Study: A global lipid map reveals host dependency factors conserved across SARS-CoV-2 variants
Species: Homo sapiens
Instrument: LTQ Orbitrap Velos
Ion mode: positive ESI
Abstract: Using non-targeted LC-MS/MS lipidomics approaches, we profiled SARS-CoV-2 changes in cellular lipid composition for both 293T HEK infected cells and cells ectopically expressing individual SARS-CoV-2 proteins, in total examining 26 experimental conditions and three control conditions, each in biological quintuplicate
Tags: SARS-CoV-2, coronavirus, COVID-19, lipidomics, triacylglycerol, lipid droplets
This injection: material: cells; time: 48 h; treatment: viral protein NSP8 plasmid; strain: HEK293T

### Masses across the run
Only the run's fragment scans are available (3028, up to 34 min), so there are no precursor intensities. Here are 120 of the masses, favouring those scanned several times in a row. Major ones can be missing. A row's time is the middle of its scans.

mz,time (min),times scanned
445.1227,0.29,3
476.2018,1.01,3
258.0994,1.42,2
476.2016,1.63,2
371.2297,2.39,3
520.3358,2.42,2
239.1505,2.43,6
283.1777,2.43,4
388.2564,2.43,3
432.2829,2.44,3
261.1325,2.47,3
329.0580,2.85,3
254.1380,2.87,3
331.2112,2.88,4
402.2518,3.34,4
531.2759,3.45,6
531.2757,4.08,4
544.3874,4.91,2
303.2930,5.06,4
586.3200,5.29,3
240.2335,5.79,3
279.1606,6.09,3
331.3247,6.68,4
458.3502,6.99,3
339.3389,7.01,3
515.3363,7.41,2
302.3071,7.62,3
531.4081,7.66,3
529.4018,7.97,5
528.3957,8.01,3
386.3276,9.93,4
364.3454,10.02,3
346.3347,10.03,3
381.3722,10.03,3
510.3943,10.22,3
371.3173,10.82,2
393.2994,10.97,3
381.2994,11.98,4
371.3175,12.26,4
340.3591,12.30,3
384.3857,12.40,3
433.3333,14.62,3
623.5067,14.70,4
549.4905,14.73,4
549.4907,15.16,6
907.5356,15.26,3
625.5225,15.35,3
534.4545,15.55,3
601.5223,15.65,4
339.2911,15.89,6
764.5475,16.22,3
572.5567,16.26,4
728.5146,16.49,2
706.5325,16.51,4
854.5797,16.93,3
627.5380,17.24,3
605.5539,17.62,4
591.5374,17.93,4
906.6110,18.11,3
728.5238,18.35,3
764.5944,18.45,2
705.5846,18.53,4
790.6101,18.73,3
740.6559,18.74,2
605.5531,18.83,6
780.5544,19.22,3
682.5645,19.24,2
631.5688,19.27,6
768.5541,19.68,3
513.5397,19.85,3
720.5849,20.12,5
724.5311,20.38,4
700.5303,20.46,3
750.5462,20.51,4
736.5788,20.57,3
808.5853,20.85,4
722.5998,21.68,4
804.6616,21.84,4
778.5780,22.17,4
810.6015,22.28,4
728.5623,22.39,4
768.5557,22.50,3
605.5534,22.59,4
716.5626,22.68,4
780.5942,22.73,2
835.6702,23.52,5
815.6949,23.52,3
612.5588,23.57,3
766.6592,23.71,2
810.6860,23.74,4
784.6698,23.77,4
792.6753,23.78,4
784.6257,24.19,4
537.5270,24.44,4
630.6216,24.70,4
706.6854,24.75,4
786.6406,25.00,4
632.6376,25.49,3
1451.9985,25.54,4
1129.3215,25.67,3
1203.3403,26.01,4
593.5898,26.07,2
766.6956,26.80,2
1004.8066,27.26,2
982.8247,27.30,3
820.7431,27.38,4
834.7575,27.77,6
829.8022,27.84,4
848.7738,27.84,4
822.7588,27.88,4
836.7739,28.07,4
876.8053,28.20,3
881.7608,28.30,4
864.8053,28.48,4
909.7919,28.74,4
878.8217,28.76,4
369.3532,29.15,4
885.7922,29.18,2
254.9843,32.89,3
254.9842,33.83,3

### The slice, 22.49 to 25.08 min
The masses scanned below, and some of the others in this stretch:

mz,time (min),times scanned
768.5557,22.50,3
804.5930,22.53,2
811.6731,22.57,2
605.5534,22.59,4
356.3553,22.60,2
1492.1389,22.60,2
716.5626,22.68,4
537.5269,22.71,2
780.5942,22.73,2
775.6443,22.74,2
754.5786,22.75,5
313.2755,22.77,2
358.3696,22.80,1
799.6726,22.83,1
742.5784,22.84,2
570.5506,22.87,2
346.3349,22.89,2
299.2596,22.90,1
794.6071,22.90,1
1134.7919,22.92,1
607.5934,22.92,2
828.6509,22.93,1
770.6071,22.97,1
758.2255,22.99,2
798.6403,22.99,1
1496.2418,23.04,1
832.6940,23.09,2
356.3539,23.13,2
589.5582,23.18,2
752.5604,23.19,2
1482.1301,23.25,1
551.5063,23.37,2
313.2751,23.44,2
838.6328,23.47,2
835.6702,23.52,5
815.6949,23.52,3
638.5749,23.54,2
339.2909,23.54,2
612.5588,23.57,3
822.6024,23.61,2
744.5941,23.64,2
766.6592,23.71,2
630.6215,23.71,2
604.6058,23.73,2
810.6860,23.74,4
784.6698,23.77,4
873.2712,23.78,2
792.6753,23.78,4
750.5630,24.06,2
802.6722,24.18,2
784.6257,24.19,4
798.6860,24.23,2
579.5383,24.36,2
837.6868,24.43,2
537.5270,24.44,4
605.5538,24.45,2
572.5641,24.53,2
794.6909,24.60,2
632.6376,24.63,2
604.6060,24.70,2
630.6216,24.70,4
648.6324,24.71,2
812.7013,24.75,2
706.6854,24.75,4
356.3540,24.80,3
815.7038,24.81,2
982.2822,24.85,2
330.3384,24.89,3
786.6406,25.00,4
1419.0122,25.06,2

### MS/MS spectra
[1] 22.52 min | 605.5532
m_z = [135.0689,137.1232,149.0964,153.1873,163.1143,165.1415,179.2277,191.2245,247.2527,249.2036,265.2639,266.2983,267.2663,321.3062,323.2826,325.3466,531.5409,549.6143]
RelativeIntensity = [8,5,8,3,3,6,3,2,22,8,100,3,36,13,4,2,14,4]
Best ion formula, uncertain: C39H73O4+. This scan alone may not settle the call. Some main peaks are unassigned, so the spectrum may be mixed.

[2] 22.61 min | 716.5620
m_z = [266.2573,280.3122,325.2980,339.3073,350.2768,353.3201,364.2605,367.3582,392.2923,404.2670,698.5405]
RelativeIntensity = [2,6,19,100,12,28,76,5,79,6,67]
Best ion formula, uncertain: C40H79NO7P+. This scan alone may not settle the call.

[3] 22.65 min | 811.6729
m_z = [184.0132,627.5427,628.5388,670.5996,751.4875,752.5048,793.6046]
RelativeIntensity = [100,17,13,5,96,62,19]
Best ion formula, uncertain: C47H92N2O6P+. This scan alone may not settle the call. Some main peaks are unassigned, so the spectrum may be mixed.

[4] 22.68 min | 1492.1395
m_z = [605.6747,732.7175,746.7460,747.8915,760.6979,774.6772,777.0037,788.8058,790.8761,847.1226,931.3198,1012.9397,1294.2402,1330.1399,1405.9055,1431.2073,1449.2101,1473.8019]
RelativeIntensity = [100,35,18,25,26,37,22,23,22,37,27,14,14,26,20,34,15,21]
Composition C82H161N2O16P2+; not identified further. This ion alone may not settle the call. Some main peaks are unassigned, so the spectrum may be mixed.

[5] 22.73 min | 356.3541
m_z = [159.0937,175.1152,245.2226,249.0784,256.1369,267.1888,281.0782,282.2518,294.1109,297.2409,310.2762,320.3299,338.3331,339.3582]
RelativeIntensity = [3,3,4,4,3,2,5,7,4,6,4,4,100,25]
Best ion formula, uncertain: C22H46NO2+. Some main peaks are unassigned, so the spectrum may be mixed.

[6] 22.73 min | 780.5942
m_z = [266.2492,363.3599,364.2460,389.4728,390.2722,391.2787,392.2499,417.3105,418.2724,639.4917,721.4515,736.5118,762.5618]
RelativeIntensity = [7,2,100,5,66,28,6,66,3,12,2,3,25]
Best ion formula, uncertain: C45H83NO7P+.

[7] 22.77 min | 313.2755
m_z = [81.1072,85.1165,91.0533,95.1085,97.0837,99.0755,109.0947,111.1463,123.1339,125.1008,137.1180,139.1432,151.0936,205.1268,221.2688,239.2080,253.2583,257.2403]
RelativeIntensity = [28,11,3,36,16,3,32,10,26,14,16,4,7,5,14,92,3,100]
Composition C19H37O3+; not identified further. This scan alone may not settle the call. Some main peaks are unassigned, so the spectrum may be mixed.

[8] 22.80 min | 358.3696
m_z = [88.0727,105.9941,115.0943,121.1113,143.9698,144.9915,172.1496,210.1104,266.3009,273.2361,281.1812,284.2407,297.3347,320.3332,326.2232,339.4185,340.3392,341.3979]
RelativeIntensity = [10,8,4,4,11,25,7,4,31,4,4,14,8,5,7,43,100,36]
Best ion formula, uncertain: C22H48NO2+.

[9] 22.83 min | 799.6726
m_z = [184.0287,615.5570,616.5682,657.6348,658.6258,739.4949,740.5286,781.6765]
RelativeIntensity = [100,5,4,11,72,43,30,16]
Best ion formula, uncertain: C46H92N2O6P+. This scan alone may not settle the call.

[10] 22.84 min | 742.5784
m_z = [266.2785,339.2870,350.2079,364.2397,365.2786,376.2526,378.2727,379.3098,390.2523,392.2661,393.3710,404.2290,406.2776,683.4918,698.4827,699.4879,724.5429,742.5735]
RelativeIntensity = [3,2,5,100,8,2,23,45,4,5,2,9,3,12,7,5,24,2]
Best ion formula, uncertain: C42H81NO7P+. Estimated probability 0.84. Class: Glycerophospholipids. This scan alone may not settle the call.
Annotated peaks: m/z 742.5735 C42H81NO7P+ (precursor) | m/z 724.5429 C42H77O7P+• | m/z 379.3098 C23H41NO3+•

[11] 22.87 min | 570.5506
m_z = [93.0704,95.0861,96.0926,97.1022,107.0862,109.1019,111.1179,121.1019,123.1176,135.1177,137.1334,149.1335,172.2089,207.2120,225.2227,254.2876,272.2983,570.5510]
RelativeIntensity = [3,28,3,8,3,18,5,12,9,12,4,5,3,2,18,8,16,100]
Best ion formula, uncertain: C35H72NO4+. This scan alone may not settle the call. Estimated probability 0.68.
Annotated peaks: m/z 570.5510 C35H72NO4+ (precursor) | m/z 225.2227 C15H29O+ | m/z 207.2120 C15H27+ | m/z 149.1335 C11H17+ | m/z 137.1334 C10H17+ | m/z 135.1177 C10H15+ | m/z 123.1176 C9H15+ | m/z 121.1019 C9H13+ | m/z 111.1179 C8H15+ | m/z 109.1019 C8H13+ | m/z 107.0862 C8H11+ | m/z 97.1022 C7H13+ | m/z 95.0861 C7H11+ | m/z 93.0704 C7H9+

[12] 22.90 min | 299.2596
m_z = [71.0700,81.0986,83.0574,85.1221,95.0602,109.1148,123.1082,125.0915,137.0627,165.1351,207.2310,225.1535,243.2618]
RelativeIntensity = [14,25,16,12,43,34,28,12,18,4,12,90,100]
Best ion formula, uncertain: C18H35O3+. This scan alone may not settle the call. Some main peaks are unassigned, so the spectrum may be mixed.

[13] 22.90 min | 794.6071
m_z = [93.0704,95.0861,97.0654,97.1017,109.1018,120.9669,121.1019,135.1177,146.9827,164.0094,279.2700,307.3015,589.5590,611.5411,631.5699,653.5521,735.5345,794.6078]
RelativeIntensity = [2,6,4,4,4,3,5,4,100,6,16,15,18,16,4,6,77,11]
A weak lead: PC O-36:2, C44H86NO7P, [M+Na]+. Estimated probability 0.65.
Annotated peaks: m/z 794.6078 C44H86NNaO7P+ (precursor) | m/z 735.5345 C41H77NaO7P+ (C3H9N lost) | m/z 631.5699 C41H75O4+ | m/z 611.5411 C39H72NaO3+ | m/z 589.5590 C39H73O3+ | m/z 307.3015 C21H39O+ | m/z 279.2700 C19H35O+ | m/z 164.0094 C2H8NNaO4P+ | m/z 146.9827 C2H5NaO4P+ | m/z 135.1177 C10H15+ | m/z 121.1019 C9H13+ | m/z 109.1018 C8H13+ | m/z 97.0654 C6H9O+ | m/z 95.0861 C7H11+

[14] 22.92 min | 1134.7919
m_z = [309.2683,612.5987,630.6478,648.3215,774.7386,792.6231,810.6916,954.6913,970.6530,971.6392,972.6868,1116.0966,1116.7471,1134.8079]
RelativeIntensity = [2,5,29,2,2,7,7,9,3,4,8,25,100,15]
Best ion formula, uncertain: C60H112NO18+. This scan alone may not settle the call.

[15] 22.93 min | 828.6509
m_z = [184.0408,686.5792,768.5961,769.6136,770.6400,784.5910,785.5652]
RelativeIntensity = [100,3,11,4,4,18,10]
A weak lead: PE 42:2, C47H90NO8P, [M+H]+. Estimated probability 0.70.
Annotated peaks: m/z 784.5910 C44H83NO8P+ (C3H8 lost) | m/z 768.5961 C44H83NO7P+ (C3H8O lost) | m/z 184.0408 C11H6NO2+

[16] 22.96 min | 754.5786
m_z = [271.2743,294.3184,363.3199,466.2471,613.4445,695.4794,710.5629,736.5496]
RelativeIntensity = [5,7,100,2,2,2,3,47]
Best ion formula, uncertain: C43H81NO7P+. This scan alone may not settle the call. Estimated probability 0.72.

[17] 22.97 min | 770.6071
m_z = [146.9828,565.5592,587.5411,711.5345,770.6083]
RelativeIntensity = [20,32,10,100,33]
Likely formula C42H86NO7P ([M+Na]+, ion C42H86NNaO7P+). Estimated probability 0.87. Class: Glycerophospholipids.
Annotated peaks: m/z 770.6083 C42H86NNaO7P+ (precursor) | m/z 711.5345 C39H77NaO7P+ (C3H9N lost) | m/z 587.5411 C37H72NaO3+ | m/z 565.5592 C37H73O3+ | m/z 146.9828 C2H5NaO4P+

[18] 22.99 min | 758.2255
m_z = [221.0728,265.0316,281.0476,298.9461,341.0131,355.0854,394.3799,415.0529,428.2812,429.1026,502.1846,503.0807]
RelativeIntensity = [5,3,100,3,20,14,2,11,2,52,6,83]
Likely siloxane background ion. This scan alone may not settle the call. Estimated probability 0.93.

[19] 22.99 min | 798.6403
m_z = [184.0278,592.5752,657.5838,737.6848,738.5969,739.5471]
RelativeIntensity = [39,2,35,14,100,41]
Composition C46H89NO7P+; not identified further. Estimated probability 0.90. Class: Glycerophospholipids. This scan alone may not settle the call.
Annotated peaks: m/z 738.5969 C44H83O6P+• | m/z 657.5838 C43H77O4+

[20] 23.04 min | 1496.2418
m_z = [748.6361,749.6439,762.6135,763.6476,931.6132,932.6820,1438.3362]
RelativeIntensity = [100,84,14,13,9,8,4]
Elutes with scan 17, and the two masses fit one molecule, C42H86NO7P, as [M+Na]+ there and [2M+H]+ here. So this ion is probably C84H173N2O14P2+.

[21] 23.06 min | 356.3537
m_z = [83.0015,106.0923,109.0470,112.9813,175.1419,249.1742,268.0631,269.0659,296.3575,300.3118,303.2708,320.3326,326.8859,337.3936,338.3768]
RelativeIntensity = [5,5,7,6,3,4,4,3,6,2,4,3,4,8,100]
Best ion formula, uncertain: C22H46NO2+. Some main peaks are unassigned, so the spectrum may be mixed.

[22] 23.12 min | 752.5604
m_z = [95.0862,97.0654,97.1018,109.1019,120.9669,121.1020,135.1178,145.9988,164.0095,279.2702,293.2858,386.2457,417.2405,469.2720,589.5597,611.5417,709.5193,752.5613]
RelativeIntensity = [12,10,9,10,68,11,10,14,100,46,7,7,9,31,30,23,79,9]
Best ion formula, uncertain: C41H80NNaO7P+. Estimated probability 0.88. Class: Glycerophospholipids. This scan alone may not settle the call.
Annotated peaks: m/z 752.5613 C41H80NNaO7P+ (precursor) | m/z 709.5193 C39H75NaO7P+ (C2H5N lost) | m/z 611.5417 C39H72NaO3+ | m/z 589.5597 C39H73O3+ | m/z 469.2720 C23H43NaO6P+ | m/z 417.2405 C19H39NaO6P+ | m/z 386.2457 C18H38NNaO4P+ | m/z 293.2858 C20H37O+ | m/z 279.2702 C19H35O+ | m/z 164.0095 C2H8NNaO4P+ | m/z 145.9988 C2H6NNaO3P+ | m/z 135.1178 C10H15+ | m/z 121.1020 C9H13+ | m/z 109.1019 C8H13+ | m/z 97.1018 C7H13+ | m/z 97.0654 C6H9O+ | m/z 95.0862 C7H11+

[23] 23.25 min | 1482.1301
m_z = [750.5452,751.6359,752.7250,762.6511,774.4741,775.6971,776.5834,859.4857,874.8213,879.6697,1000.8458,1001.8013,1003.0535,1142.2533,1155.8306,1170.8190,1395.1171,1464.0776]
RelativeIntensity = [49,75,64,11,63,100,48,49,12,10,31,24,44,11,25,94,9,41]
Composition C82H160N2NaO14P2+; not identified further. This ion alone may not settle the call. Some main peaks are unassigned, so the spectrum may be mixed.

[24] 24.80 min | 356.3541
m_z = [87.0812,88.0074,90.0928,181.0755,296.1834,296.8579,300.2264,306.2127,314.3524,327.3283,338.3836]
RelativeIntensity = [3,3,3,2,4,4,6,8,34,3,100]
Composition C22H46NO2+; not identified further. Some main peaks are unassigned, so the spectrum may be mixed.

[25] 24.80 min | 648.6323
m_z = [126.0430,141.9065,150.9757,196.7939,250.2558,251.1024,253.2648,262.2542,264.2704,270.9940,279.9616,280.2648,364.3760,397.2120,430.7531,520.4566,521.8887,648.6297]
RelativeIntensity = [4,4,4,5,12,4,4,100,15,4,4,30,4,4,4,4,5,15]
Likely formula C42H81NO3 ([M+H]+, ion C42H82NO3+). This scan alone may not settle the call. Estimated probability 0.93.
Annotated peaks: m/z 648.6297 C42H82NO3+ (precursor) | m/z 280.2648 C18H34NO+ | m/z 264.2704 C18H34N+ | m/z 262.2542 C18H32N+

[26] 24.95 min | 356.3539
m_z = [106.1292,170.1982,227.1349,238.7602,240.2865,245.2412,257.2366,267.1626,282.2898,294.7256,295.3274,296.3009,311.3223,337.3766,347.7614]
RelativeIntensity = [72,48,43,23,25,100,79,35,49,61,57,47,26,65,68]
Composition C22H46NO2+; not identified further. Some main peaks are unassigned, so the spectrum may be mixed.

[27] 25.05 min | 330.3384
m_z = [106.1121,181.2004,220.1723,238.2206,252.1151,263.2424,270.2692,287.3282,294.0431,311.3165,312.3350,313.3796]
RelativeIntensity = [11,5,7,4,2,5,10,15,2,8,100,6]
Best ion formula, uncertain: C20H44NO2+. Some main peaks are unassigned, so the spectrum may be mixed.

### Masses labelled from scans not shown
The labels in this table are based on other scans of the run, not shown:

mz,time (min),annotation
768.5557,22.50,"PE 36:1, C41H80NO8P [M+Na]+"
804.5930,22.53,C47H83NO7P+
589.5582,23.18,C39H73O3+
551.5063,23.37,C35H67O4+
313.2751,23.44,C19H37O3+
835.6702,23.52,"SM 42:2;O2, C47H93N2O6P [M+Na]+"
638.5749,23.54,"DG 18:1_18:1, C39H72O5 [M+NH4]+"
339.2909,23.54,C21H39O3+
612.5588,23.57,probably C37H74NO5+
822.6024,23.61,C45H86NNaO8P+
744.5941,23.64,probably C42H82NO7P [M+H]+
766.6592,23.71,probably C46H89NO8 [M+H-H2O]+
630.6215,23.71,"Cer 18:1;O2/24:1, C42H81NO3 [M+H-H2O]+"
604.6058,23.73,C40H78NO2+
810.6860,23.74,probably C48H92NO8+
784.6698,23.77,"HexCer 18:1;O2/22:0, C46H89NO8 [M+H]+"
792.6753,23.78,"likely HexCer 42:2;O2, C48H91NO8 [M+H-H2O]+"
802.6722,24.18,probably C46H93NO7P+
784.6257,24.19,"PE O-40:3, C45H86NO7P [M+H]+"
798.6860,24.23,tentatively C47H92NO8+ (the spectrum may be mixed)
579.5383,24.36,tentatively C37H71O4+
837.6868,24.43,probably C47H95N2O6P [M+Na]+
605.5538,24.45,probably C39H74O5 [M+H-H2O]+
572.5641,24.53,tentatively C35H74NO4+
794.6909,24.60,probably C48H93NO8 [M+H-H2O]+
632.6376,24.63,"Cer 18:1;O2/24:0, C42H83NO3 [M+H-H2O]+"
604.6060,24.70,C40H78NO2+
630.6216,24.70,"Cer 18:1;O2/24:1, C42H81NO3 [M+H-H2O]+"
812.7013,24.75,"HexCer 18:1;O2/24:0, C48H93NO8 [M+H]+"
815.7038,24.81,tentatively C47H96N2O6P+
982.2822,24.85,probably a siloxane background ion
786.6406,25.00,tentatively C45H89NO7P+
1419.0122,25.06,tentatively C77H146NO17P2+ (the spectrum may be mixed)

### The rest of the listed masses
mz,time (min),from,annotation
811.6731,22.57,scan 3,tentatively C47H92N2O6P+ (the spectrum may be mixed)
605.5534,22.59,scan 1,tentatively C39H73O4+ (the spectrum may be mixed)
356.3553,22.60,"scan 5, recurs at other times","tentatively C22H46NO2+ (the spectrum may be mixed) (perhaps background, or a peak's tail)"
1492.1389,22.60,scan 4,probably C82H161N2O16P2+ (the spectrum may be mixed)
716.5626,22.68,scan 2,tentatively C40H79NO7P+
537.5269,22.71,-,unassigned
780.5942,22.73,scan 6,tentatively C45H83NO7P+
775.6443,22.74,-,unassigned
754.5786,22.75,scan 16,tentatively C43H81NO7P+
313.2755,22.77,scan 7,probably C19H37O3+ (the spectrum may be mixed)
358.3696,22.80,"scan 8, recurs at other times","tentatively C22H48NO2+ (perhaps background, or a peak's tail)"
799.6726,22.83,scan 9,tentatively C46H92N2O6P+
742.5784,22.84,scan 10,tentatively C42H81NO7P+
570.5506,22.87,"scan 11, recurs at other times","tentatively C35H72NO4+ (perhaps background, or a peak's tail)"
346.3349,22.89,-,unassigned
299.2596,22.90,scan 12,tentatively C18H35O3+ (the spectrum may be mixed)
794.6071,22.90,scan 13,"tentatively PC O-36:2, C44H86NO7P [M+Na]+"
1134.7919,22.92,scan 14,tentatively C60H112NO18+
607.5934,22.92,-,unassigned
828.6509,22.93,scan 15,"tentatively PE 42:2, C47H90NO8P [M+H]+"
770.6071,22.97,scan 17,probably C42H86NO7P [M+Na]+
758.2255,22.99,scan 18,probably a siloxane background ion
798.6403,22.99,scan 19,probably C46H89NO7P+
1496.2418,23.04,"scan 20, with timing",probably [2M+H]+ of the molecule that gives 770.6071 (C42H86NO7P)
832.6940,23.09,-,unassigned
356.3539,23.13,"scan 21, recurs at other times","tentatively C22H46NO2+ (the spectrum may be mixed) (perhaps background, or a peak's tail)"
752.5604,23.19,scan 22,tentatively C41H80NNaO7P+
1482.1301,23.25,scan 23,probably C82H160N2NaO14P2+ (the spectrum may be mixed)
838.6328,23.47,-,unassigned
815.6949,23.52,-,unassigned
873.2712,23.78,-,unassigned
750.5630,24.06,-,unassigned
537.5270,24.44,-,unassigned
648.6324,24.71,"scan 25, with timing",probably [M+H]+ of the molecule that gives 630.6216 (Cer 18:1;O2/24:1)
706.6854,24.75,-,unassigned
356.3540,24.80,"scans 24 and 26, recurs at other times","probably C22H46NO2+ (the spectrum may be mixed) (perhaps background, or a peak's tail)"
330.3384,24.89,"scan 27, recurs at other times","tentatively C20H44NO2+ (the spectrum may be mixed) (perhaps background, or a peak's tail)"

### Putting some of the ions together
- At 22.97 min, 2 masses probably come from one molecule, C42H86NO7P: 770.6071 [M+Na]+ and 1496.2418 [2M+H]+.
- At 24.70 min, 2 masses probably come from one molecule, Cer 18:1;O2/24:1 (C42H81NO3): 630.6216 [M+H-H2O]+ and 648.6324 [M+H]+.